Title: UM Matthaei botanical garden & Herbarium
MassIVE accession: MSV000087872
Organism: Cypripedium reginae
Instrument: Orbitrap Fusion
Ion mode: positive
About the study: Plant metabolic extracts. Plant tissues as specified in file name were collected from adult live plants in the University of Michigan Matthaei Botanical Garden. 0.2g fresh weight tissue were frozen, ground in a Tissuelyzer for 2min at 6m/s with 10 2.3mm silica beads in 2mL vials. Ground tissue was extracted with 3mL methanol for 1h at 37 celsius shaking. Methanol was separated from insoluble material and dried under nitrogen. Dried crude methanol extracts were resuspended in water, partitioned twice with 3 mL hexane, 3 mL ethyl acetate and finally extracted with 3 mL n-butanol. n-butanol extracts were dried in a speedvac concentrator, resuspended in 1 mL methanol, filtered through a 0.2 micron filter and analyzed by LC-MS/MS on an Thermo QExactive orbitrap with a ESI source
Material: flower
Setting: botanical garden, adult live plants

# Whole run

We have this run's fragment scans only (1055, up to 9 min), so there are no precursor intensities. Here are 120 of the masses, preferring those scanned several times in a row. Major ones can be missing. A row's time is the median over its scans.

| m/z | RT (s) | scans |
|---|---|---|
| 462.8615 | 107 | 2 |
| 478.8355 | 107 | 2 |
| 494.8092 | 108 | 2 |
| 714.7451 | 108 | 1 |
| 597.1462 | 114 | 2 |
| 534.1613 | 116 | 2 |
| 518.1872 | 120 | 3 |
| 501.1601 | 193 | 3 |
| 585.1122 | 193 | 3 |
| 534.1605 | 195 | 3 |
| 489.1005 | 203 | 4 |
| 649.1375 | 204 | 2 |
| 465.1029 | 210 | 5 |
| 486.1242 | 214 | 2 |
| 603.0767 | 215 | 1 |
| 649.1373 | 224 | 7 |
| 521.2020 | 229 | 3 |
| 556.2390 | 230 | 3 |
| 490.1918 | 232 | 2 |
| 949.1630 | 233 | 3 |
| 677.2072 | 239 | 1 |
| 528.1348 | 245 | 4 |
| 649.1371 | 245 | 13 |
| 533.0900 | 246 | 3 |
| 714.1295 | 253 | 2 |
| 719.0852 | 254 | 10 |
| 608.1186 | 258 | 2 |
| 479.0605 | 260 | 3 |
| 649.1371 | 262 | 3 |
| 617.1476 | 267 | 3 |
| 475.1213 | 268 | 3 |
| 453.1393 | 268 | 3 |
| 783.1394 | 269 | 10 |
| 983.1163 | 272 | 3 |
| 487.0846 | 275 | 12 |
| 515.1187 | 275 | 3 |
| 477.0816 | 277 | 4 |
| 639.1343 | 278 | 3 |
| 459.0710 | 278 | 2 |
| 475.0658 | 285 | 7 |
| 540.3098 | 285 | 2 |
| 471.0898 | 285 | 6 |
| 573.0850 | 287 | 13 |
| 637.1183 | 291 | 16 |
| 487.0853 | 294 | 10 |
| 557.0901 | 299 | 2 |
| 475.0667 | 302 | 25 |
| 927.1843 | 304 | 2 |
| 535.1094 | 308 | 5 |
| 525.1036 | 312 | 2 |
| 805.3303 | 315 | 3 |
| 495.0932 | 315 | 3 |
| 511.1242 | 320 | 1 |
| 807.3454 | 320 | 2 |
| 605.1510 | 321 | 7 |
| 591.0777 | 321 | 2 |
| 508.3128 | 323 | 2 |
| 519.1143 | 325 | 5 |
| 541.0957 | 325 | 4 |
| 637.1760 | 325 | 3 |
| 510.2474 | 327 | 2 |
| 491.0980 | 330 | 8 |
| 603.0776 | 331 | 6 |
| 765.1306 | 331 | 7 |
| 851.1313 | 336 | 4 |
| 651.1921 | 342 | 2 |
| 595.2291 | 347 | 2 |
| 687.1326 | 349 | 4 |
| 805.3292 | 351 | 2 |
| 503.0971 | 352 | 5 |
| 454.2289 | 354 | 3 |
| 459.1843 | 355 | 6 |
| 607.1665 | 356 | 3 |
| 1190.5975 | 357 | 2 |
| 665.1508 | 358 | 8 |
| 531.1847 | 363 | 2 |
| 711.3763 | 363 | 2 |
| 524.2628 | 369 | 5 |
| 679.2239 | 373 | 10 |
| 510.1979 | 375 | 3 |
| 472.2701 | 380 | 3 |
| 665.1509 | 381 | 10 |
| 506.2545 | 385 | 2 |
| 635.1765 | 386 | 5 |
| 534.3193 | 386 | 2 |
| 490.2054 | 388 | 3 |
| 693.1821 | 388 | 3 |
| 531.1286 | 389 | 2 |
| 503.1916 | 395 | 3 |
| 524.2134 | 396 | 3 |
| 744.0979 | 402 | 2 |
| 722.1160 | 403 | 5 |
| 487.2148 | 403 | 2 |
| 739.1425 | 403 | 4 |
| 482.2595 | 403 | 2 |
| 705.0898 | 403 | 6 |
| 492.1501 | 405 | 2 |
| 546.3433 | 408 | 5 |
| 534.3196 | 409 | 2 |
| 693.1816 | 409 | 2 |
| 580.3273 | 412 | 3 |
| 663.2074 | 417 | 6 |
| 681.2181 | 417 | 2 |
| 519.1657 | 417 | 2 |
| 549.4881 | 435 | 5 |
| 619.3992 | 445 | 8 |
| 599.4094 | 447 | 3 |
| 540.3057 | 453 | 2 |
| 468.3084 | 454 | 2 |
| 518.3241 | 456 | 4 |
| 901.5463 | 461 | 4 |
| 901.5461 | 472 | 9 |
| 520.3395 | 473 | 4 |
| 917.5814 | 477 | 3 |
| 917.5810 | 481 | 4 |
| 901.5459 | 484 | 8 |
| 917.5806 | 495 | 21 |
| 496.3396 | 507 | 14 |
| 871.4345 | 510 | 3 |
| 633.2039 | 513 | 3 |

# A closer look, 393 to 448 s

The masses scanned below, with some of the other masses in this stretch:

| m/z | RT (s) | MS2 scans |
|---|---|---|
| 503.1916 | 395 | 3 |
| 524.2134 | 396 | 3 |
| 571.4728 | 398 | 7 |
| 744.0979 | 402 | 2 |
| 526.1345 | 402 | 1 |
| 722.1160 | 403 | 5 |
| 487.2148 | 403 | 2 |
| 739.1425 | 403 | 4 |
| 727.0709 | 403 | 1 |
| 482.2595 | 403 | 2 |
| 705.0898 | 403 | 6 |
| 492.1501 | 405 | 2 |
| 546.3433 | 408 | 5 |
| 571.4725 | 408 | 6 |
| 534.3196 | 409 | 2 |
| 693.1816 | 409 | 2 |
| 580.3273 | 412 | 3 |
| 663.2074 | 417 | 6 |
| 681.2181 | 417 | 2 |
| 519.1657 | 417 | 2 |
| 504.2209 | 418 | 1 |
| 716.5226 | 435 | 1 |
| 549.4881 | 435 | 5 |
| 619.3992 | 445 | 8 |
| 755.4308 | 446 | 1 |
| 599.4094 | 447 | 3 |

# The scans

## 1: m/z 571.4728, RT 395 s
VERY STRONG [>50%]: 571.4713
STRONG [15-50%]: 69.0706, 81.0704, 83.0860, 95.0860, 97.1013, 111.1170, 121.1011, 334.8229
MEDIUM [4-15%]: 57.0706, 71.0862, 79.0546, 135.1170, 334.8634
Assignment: Best ion formula, uncertain: C37H63O4+.
Assigned peaks: 571.4713: C37H63O4+ (precursor) | 135.1170: C10H15+ | 121.1011: C9H13+ | 111.1170: C8H15+ | 97.1013: C7H13+ | 95.0860: C7H11+ | 83.0860: C6H11+ | 81.0704: C6H9+ | 79.0546: C6H7+ | 71.0862: C5H11+ | 69.0706: C5H9+ | 57.0706: C4H9+

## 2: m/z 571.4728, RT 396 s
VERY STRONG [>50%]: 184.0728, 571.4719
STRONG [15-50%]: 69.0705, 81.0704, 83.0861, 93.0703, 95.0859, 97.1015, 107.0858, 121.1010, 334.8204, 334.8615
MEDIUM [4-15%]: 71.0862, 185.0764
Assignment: By mass alone: 121.1010 C9H13+, 107.0858 C8H11+, 97.1015 C7H13+, 95.0859 C7H11+, 93.0703 C7H9+, 81.0704 C6H9+.

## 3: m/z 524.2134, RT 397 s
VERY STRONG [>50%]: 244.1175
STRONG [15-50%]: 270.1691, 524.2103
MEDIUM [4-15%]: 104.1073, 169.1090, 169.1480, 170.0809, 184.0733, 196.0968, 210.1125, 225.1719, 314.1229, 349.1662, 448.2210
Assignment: By mass alone: 170.0809 C8H12NO3+, 169.1090 C7H13N4O+, 104.1073 C5H14NO+.

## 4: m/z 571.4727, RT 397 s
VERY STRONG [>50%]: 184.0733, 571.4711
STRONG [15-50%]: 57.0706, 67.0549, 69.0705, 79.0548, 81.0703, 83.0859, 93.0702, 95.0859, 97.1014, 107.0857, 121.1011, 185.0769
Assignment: By mass alone: 121.1011 C9H13+, 107.0857 C8H11+, 97.1014 C7H13+, 95.0859 C7H11+, 93.0702 C7H9+, 83.0859 C6H11+, 81.0703 C6H9+, 79.0548 C6H7+.

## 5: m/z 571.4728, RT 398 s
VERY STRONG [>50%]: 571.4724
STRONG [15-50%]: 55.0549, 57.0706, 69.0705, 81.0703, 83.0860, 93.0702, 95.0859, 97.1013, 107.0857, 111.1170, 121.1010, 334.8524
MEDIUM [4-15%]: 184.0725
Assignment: By mass alone: 121.1010 C9H13+, 111.1170 C8H15+, 107.0857 C8H11+, 97.1013 C7H13+, 95.0859 C7H11+, 93.0702 C7H9+, 83.0860 C6H11+, 81.0703 C6H9+.

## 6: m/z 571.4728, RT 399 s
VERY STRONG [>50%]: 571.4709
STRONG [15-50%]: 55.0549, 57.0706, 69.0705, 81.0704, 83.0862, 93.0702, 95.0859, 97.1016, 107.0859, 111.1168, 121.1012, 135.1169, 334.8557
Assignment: Best ion formula, uncertain: C37H63O4+.
Assigned peaks: 571.4709: C37H63O4+ (precursor) | 135.1169: C10H15+ | 121.1012: C9H13+ | 111.1168: C8H15+ | 107.0859: C8H11+ | 97.1016: C7H13+ | 95.0859: C7H11+ | 93.0702: C7H9+ | 83.0862: C6H11+ | 81.0704: C6H9+ | 69.0705: C5H9+ | 57.0706: C4H9+ | 55.0549: C4H7+

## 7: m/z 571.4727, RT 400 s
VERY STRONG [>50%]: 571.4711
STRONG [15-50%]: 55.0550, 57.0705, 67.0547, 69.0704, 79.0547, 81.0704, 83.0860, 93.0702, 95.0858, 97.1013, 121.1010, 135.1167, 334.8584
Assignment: Best ion formula, uncertain: C37H63O4+.
Assigned peaks: 571.4711: C37H63O4+ (precursor) | 135.1167: C10H15+ | 121.1010: C9H13+ | 97.1013: C7H13+ | 95.0858: C7H11+ | 93.0702: C7H9+ | 83.0860: C6H11+ | 81.0704: C6H9+ | 79.0547: C6H7+ | 69.0704: C5H9+ | 67.0547: C5H7+ | 57.0705: C4H9+ | 55.0550: C4H7+

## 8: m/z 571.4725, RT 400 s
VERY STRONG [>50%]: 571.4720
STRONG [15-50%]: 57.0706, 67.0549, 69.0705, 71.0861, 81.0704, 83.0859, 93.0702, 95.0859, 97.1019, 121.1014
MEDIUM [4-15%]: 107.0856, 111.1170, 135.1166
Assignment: Best ion formula, uncertain: C37H63O4+.
Assigned peaks: 571.4720: C37H63O4+ (precursor) | 135.1166: C10H15+ | 121.1014: C9H13+ | 111.1170: C8H15+ | 107.0856: C8H11+ | 97.1019: C7H13+ | 95.0859: C7H11+ | 93.0702: C7H9+ | 83.0859: C6H11+ | 81.0704: C6H9+ | 71.0861: C5H11+ | 69.0705: C5H9+ | 67.0549: C5H7+ | 57.0706: C4H9+

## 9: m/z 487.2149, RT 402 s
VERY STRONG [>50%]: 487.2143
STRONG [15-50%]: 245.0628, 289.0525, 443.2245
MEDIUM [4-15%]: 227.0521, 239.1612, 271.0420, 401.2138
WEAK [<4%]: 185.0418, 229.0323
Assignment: C21H36NaO11+; most likely C21H36O11 as [M+Na]+. No structure assigned.
Assigned peaks: 487.2143: C21H36NaO11+ (precursor) | 443.2245: C20H36NaO9+ (loss of CO2) | 289.0525: C9H14NaO9+ | 271.0420: C9H12NaO8+ | 245.0628: C8H14NaO7+ | 239.1612: C12H24NaO3+ | 229.0323: C7H10NaO7+ | 227.0521: C8H12NaO6+ | 185.0418: C6H10NaO5+

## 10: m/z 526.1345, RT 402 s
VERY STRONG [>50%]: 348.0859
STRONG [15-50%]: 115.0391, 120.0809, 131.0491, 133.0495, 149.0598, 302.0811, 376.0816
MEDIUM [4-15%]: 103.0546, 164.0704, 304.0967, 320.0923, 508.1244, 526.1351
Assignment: Best ion formula, uncertain: C26H24NO11+.
Assigned peaks: 526.1351: C26H24NO11+ (precursor) | 508.1244: C26H22NO10+ (loss of H2O) | 376.0816: C21H14NO6+ | 320.0923: C19H14NO4+ | 304.0967: C19H14NO3+ | 302.0811: C19H12NO3+ | 164.0704: C9H10NO2+ | 149.0598: C9H9O2+ | 133.0495: C5H9O4+ | 131.0491: C9H7O+ | 120.0809: C8H10N+ | 115.0391: C5H7O3+ | 103.0546: C8H7+

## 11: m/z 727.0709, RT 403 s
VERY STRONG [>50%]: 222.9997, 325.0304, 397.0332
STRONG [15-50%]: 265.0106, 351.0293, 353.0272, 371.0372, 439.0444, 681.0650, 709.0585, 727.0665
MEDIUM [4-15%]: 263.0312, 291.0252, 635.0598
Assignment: The ion is best explained as C20H25F2N4O21S+.
Assigned peaks: 727.0665: C20H25F2N4O21S+ (precursor) | 709.0585: C20H23F2N4O20S+ (loss of H2O) | 681.0650: C19H23F2N4O19S+ (loss of CH2O2)

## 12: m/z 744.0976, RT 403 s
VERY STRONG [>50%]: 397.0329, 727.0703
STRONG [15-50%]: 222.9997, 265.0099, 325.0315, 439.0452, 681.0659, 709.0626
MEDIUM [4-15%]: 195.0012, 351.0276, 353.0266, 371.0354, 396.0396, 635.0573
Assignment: Precursor loses NH3 to 727.0703, H2O + NH3 to 709.0626. Formula candidates: C20H31N3O25P+, score 0.29.

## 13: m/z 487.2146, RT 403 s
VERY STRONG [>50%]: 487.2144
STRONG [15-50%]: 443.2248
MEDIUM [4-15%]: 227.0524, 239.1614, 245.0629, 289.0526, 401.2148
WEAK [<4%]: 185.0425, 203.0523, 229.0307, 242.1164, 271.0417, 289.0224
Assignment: C21H36NaO11+; most likely C21H36O11 as [M+Na]+. No structure assigned.
Assigned peaks: 487.2144: C21H36NaO11+ (precursor) | 443.2248: C20H36NaO9+ (loss of CO2) | 401.2148: C18H34NaO8+ (loss of C3H2O3) | 289.0526: C9H14NaO9+ | 245.0629: C8H14NaO7+ | 239.1614: C12H24NaO3+ | 227.0524: C8H12NaO6+ | 203.0523: C6H12NaO6+ | 185.0425: C6H10NaO5+

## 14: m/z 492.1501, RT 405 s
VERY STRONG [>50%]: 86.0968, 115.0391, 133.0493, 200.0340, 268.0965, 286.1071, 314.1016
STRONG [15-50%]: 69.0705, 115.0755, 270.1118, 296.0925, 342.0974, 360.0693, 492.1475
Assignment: Best ion formula, uncertain: C23H26NO11+. Class: Carboxylic acids and derivatives.
Assigned peaks: 492.1475: C23H26NO11+ (precursor) | 360.0693: C14H16O11+• | 342.0974: C18H16NO6+ | 296.0925: C17H14NO4+ | 286.1071: C16H16NO4+ | 270.1118: C16H16NO3+ | 268.0965: C16H14NO3+ | 200.0340: C11H6NO3+ | 133.0493: C5H9O4+ | 115.0755: C6H11O2+ | 115.0391: C5H7O3+ | 86.0968: C5H12N+ | 69.0705: C5H9+

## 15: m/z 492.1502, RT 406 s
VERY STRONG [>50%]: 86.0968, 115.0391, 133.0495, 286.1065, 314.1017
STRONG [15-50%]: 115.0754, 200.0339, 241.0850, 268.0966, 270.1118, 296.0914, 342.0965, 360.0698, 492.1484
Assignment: Best ion formula, uncertain: C23H26NO11+.
Assigned peaks: 492.1484: C23H26NO11+ (precursor) | 360.0698: C14H16O11+• | 314.1017: C17H16NO5+ | 296.0914: C17H14NO4+ | 270.1118: C16H16NO3+ | 268.0966: C16H14NO3+ | 200.0339: C11H6NO3+ | 133.0495: C5H9O4+ | 115.0754: C6H11O2+ | 115.0391: C5H7O3+ | 86.0968: C5H12N+

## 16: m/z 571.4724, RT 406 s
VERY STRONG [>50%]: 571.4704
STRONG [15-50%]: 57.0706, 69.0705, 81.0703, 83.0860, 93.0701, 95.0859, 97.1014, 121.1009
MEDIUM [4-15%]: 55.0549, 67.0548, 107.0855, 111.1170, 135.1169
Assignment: Best ion formula, uncertain: C37H63O4+.
Assigned peaks: 571.4704: C37H63O4+ (precursor) | 135.1169: C10H15+ | 121.1009: C9H13+ | 111.1170: C8H15+ | 107.0855: C8H11+ | 97.1014: C7H13+ | 95.0859: C7H11+ | 93.0701: C7H9+ | 83.0860: C6H11+ | 81.0703: C6H9+ | 69.0705: C5H9+ | 67.0548: C5H7+ | 57.0706: C4H9+ | 55.0549: C4H7+

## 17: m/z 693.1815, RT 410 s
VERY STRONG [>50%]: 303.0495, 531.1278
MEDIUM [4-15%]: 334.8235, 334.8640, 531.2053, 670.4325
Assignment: Precursor loses C6H10O5 to 531.1278. Formula candidates: C35H33O15+, score 0.68. The first would be C35H32O15 as [M+H]+. Assuming C35H33O15+: assigned product ions: 531.1278 C29H23O10+, 303.0495 C15H11O7+.

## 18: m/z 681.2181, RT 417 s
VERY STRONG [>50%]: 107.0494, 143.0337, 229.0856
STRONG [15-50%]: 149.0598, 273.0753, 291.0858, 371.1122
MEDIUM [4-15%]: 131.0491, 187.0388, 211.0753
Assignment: Formula candidates: C35H37O14+, score 0.84. The first would be C35H36O14 as [M+H]+. Assuming C35H37O14+: assigned ions: 371.1122 C20H19O7+, 291.0858 C15H15O6+, 273.0753 C15H13O5+, 229.0856 C14H13O3+, 211.0753 C14H11O2+, 187.0388 C11H7O3+, 149.0598 C9H9O2+, 143.0337 C6H7O4+, 131.0491 C9H7O+, 107.0494 C7H7O+.

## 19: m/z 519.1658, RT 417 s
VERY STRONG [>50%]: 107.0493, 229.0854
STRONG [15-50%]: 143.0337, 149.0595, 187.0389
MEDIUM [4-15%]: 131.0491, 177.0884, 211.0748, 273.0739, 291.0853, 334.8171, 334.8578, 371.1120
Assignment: By mass alone: 143.0337 C6H7O4+, 107.0493 C7H7O+.

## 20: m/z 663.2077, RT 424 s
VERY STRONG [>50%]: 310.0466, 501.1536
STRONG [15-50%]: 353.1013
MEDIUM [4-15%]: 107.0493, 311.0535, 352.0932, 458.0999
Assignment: Best ion formula, uncertain: C35H35O13+.
Assigned peaks: 501.1536: C29H25O8+ | 353.1013: C20H17O6+ | 310.0466: C17H10O6+• | 107.0493: C7H7O+

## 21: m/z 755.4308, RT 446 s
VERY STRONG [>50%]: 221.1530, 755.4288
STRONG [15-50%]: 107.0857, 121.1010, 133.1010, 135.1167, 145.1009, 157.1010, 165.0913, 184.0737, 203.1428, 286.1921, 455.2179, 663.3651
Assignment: By mass alone: 165.0913 C10H13O2+, 157.1010 C12H13+, 145.1009 C11H13+, 135.1167 C10H15+, 133.1010 C10H13+, 121.1010 C9H13+, 107.0857 C8H11+.

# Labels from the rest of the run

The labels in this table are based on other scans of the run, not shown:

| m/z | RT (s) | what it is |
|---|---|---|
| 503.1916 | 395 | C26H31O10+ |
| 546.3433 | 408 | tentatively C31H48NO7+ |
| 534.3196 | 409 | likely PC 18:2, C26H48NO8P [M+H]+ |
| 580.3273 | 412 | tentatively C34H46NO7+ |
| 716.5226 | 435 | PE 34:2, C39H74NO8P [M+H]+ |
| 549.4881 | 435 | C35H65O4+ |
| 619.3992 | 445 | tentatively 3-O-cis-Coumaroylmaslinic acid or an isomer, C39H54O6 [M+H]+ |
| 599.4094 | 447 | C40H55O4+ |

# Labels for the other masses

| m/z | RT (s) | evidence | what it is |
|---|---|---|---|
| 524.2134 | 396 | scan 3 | unlabelled |
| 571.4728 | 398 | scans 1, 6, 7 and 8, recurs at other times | tentatively C37H63O4+ (perhaps background, or a peak's tail) |
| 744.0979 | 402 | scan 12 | unlabelled |
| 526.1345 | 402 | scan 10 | tentatively C26H24NO11+ |
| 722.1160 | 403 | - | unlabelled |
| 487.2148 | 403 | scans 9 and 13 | probably C21H36O11 [M+Na]+ |
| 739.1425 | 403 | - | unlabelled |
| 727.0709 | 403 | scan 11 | C20H25F2N4O21S+ |
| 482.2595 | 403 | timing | probably [M+NH4]+ of the molecule that gives 487.2148 (C21H36O11) |
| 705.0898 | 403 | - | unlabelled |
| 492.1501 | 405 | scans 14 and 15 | tentatively C23H26NO11+ |
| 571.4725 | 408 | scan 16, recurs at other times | tentatively C37H63O4+ (perhaps background, or a peak's tail) |
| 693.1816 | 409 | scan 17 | unlabelled |
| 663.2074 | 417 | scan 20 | tentatively C35H35O13+ |
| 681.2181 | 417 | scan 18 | unlabelled |
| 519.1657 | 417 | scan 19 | unlabelled |
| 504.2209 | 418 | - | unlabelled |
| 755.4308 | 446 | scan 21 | unlabelled |

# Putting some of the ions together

- At 403 s, 2 masses probably come from one molecule, C21H36O11: 487.2148 [M+Na]+ and 482.2595 [M+NH4]+.